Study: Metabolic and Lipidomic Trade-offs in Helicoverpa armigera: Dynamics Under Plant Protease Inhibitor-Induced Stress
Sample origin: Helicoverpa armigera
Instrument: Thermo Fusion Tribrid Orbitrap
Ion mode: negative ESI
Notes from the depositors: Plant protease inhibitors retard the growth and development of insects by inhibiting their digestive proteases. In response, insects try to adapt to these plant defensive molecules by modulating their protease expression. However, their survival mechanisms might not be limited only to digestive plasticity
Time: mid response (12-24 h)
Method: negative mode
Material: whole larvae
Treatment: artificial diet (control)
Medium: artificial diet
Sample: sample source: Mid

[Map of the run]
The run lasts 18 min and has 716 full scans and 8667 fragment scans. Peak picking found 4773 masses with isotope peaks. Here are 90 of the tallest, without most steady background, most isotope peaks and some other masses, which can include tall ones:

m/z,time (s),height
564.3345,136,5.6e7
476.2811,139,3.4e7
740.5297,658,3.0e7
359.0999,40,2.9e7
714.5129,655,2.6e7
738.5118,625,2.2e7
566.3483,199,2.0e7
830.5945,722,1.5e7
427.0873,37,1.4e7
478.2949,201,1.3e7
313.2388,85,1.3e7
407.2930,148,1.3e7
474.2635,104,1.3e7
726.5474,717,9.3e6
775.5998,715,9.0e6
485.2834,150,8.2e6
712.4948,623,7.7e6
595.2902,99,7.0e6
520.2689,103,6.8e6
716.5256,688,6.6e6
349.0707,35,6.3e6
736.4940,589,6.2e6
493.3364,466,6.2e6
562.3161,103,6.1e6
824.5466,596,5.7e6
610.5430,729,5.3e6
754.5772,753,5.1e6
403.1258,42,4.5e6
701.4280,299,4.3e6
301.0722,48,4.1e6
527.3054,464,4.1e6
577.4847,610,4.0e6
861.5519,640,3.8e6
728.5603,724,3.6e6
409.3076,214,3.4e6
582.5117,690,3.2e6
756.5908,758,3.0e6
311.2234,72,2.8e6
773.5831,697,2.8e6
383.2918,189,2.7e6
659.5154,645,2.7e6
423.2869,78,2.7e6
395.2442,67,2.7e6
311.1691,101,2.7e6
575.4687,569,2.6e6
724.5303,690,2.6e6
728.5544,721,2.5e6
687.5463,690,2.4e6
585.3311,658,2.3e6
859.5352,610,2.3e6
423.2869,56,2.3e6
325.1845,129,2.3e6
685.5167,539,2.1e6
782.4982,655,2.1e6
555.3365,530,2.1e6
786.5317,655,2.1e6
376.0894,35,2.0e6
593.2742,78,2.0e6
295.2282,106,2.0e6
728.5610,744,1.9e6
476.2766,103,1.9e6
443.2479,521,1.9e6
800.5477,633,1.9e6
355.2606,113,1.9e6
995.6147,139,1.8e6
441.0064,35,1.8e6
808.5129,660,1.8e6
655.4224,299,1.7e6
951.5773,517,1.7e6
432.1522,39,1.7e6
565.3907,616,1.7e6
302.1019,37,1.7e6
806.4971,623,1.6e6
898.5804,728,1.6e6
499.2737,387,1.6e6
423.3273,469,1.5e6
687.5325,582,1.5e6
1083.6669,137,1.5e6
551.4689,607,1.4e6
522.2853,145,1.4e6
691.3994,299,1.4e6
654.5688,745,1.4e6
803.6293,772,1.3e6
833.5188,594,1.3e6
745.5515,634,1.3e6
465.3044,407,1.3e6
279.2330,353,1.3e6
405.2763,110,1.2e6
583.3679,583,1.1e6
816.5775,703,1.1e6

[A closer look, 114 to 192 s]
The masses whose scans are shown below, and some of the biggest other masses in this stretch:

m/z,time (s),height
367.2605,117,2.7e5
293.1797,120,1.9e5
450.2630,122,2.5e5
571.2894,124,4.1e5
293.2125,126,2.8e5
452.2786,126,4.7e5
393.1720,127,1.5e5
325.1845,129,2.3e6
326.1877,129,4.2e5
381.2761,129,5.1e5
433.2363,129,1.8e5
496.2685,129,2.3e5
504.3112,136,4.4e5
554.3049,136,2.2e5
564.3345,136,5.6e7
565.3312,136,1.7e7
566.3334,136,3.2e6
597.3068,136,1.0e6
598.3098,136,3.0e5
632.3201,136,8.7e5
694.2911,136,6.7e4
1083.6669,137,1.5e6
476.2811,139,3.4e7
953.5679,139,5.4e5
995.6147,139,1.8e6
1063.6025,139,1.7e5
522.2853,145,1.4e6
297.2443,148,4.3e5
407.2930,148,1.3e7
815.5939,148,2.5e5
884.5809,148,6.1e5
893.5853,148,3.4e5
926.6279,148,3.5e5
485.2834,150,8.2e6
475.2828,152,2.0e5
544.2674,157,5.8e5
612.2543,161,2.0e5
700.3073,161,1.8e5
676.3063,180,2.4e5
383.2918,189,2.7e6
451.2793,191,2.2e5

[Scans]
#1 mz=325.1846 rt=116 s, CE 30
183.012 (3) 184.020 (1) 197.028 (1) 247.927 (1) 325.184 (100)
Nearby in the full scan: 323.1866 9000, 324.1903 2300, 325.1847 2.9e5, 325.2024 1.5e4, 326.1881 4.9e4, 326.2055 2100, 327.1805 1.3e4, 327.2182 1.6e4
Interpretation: C18H29O3S-; most likely C18H30O3S as [M-H]-. No structure assigned. (p = 0.96). Likely class: Benzene and substituted derivatives.
Assigned peaks: 183.012: C8H7O3S- (loss of C10H22) | 184.020: C8H8O3S-• | 197.028: C9H9O3S- (loss of C9H20) | 325.184: C18H29O3S- precursor

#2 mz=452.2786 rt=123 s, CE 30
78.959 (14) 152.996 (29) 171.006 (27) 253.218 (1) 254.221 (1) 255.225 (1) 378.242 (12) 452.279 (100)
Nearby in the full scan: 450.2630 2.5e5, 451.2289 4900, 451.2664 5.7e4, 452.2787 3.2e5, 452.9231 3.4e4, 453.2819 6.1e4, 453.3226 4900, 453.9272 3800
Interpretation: The ion is C21H43NO7P-. (p = 1.00). Likely class: Glycerophospholipids.
Assigned peaks: 78.959: O3P- | 152.996: C3H6O5P- | 171.006: C3H8O6P- | 253.218: C16H29O2- (loss of C5H14NO5P) | 378.242: C18H37NO5P- (loss of C3H6O2) | 452.279: C21H43NO7P- precursor

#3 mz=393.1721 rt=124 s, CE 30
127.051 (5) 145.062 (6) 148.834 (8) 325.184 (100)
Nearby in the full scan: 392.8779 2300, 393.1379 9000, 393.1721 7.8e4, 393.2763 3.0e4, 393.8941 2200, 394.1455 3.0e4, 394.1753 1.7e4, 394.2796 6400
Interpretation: Elutes with scan 1, and the two masses fit one molecule, C18H30O3S, as [M-H]- there and [M-H+HCOONa]- here. That would make the ion C19H30NaO5S-.
Assigned peaks: 325.184: C18H29O3S- (loss of CHNaO2)

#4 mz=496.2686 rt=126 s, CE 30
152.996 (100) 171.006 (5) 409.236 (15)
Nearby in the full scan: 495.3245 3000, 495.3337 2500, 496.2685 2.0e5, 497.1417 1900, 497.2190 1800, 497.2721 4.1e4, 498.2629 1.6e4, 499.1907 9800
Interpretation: The ion is C22H43NO9P-. (p = 1.00). Likely class: Glycerophospholipids.
Assigned peaks: 152.996: C3H6O5P- | 171.006: C3H8O6P- | 409.236: C19H38O7P- (loss of C3H5NO2)

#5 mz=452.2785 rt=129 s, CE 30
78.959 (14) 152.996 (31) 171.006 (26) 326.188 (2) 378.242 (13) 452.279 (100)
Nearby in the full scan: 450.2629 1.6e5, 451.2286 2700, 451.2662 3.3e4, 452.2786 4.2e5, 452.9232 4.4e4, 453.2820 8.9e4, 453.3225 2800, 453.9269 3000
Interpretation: The ion is C21H43NO7P-. (p = 1.00). Likely class: Glycerophospholipids.
Assigned peaks: 78.959: O3P- | 152.996: C3H6O5P- | 171.006: C3H8O6P- | 378.242: C18H37NO5P- (loss of C3H6O2) | 452.279: C21H43NO7P- precursor

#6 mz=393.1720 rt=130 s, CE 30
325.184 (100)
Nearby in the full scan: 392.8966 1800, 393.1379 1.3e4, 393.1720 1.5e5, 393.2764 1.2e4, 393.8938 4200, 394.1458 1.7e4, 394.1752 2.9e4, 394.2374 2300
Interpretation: This mass peaks at the same time as that of scan 1, and together they fit one molecule, C18H30O3S, as [M-H]- there and [M-H+HCOONa]- here. That would make the ion C19H30NaO5S-.
Assigned peaks: 325.184: C18H29O3S- (loss of CHNaO2)

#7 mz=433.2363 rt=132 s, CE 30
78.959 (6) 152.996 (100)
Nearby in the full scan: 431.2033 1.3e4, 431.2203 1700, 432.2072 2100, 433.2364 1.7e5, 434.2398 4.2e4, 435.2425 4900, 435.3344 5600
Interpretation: The ion is C21H38O7P-. (p = 1.00). Likely class: Glycerophospholipids. May be an in-source fragment.
Assigned peaks: 78.959: O3P- | 152.996: C3H6O5P-

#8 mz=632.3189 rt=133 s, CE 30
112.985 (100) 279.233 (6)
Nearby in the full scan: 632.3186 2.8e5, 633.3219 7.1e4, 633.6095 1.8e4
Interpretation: The ion is C28H52NNaO11P-. Another ion of the same compound would help confirm this. (p = 0.98).
Assigned peaks: 112.985: C2H2NaO4- | 279.233: C18H31O2-

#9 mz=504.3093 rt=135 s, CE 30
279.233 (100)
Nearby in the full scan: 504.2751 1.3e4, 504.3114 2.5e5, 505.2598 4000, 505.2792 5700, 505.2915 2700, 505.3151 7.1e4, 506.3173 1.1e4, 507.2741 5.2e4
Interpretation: C25H47NO7P-; most likely C25H48NO7P as [M-H]-. No structure assigned. (p = 0.98). Likely class: Glycerophospholipids.
Structure candidates for C25H48NO7P [M-H]-, most likely first: CCCCCC=CCC=CCCCCCCCC(=O)OCC(O)COP(=O)(O)OCCN(C)C (in silico) 0.13 | CCCCCC=CCC=CCCCCCCCC(=O)OC(CO)COP(=O)(O)OCCN(C)C 0.13 | none of these 0.74
Assigned peaks: 279.233: C18H31O2-

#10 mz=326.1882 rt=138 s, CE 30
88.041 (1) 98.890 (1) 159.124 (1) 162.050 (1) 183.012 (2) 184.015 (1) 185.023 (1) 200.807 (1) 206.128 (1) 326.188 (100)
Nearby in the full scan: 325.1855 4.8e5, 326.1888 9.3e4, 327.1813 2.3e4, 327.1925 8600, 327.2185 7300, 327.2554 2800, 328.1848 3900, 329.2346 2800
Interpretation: The ion is C18H29O3S-. The selected precursor is its M+1 isotope peak.

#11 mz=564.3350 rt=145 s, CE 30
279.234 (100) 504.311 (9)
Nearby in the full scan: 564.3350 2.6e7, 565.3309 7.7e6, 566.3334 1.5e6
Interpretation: C27H51NO9P-; most likely C26H50NO7P as [M+HCOO]-. No structure assigned. (p = 1.00). Likely class: Glycerophospholipids.
Assigned peaks: 279.234: C18H31O2- | 504.311: C25H47NO7P- (loss of C2H4O2)

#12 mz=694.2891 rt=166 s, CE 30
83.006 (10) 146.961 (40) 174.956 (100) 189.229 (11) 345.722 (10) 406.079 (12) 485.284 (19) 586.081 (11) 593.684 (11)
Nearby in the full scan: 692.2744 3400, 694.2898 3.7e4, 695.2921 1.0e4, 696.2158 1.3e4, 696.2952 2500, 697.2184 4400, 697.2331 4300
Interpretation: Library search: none. Formula candidates: C29H50N3O12P2- 0.09.

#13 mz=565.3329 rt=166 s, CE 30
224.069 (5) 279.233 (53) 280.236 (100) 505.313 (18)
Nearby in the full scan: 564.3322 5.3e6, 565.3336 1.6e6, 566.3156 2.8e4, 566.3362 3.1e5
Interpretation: The ion is C27H51NO9P-. The selected precursor is its M+1 isotope peak.

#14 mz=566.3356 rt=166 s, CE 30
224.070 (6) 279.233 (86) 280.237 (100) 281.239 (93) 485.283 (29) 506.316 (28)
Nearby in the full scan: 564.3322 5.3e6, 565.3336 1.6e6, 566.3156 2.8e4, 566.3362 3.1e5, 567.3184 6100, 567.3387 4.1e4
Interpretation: The ion is C27H51NO9P-. (p = 0.95) Likely class: Glycerophospholipids. The selected precursor is its M+2 isotope peak.

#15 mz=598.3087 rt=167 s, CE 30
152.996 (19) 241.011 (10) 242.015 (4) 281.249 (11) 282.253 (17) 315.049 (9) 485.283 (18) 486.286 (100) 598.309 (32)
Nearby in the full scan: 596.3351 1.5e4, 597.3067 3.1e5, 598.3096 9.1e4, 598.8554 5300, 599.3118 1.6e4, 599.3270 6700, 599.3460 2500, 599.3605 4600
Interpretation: [M-H]- of LPI 18:1, C27H51O12P. The selected precursor is its M+1 isotope peak. (p = 0.93)

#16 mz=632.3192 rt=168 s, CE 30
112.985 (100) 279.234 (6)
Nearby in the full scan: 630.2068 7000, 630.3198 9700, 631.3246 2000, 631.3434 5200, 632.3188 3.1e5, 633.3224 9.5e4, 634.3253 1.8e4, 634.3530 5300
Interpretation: This mass peaks at the same time as that of scan 11, and together they fit one molecule, C26H50NO7P, as [M+HCOO]- there and [M+HCOO+HCOONa]- here. So this ion is probably C28H52NNaO11P-.
Assigned peaks: 112.985: C2H2NaO4- | 279.234: C18H31O2-

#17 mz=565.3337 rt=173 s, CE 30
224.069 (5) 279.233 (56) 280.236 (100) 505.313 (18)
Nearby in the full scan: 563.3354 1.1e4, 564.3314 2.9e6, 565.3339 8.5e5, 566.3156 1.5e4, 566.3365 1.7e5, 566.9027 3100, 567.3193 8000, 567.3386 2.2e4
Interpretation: The ion is C27H51NO9P-. The selected precursor is its M+1 isotope peak.

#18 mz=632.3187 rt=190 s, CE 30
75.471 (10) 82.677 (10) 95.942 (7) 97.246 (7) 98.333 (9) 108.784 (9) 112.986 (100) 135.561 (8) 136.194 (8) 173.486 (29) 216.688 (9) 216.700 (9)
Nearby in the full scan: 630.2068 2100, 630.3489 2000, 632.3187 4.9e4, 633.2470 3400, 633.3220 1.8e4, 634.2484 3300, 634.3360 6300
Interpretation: This mass peaks at the same time as that of scan 11, and the two masses fit one molecule, C26H50NO7P, as [M+HCOO]- there and [M+HCOO+HCOONa]- here. The ion is then C28H52NNaO11P-.
Assigned peaks: 112.986: C2H2NaO4-

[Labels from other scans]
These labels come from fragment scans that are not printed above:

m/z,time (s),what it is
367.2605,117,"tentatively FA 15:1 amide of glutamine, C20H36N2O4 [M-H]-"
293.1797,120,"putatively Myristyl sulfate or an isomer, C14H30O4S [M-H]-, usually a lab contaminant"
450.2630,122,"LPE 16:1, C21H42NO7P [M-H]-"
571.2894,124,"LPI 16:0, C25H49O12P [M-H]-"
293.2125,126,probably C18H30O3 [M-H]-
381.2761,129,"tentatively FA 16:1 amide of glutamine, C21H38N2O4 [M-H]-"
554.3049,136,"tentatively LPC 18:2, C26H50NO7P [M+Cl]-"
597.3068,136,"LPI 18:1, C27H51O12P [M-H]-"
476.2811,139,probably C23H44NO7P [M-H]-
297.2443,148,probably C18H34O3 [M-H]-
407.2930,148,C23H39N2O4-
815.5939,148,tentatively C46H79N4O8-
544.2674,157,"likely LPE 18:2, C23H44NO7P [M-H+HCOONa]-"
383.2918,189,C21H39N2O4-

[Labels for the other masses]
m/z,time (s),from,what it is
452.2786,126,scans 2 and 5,C21H43NO7P-
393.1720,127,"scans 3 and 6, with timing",probably [M-H+HCOONa]- of the molecule that gives 325.1845 (C18H30O3S)
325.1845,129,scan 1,probably C18H30O3S [M-H]-
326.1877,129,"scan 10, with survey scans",probably an isotope peak of 325.1845
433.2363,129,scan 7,C21H38O7P-
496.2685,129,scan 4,C22H43NO9P-
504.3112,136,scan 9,probably C25H48NO7P [M-H]-
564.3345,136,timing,probably [M+HCOO]- of the molecule that gives 554.3049 (tentatively LPC 18:2)
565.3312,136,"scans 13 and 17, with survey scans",probably an isotope peak of 564.3345
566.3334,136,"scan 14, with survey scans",probably an isotope peak of 564.3345
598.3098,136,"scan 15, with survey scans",probably an isotope peak of 597.3068
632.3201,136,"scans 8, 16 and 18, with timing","probably C28H52NNaO11P-, though it may just be [M+CF3COO]- of the molecule that gives 554.3049 (tentatively LPC 18:2)"
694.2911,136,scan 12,unknown
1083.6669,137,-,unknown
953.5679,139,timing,probably [2M-H]- of the molecule that gives 476.2811 (C23H44NO7P)
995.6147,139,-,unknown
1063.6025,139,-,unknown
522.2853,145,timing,probably [M+HCOO]- of the molecule that gives 476.2811 (C23H44NO7P)
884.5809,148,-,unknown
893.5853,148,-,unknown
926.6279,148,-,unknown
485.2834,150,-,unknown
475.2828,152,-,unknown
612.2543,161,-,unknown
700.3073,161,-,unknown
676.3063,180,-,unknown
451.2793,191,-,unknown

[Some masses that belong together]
- At 129 s, 2 masses probably come from one molecule, C18H30O3S: 325.1845 [M-H]- and 393.1720 [M-H+HCOONa]-.
- At 136 s, 2 masses probably come from one molecule, tentatively LPC 18:2 (C26H50NO7P): 554.3049 [M+Cl]- and 564.3345 [M+HCOO]-.
- At 139 s, 3 masses probably come from one molecule, C23H44NO7P: 476.2811 [M-H]-, 522.2853 [M+HCOO]- and 953.5679 [2M-H]-.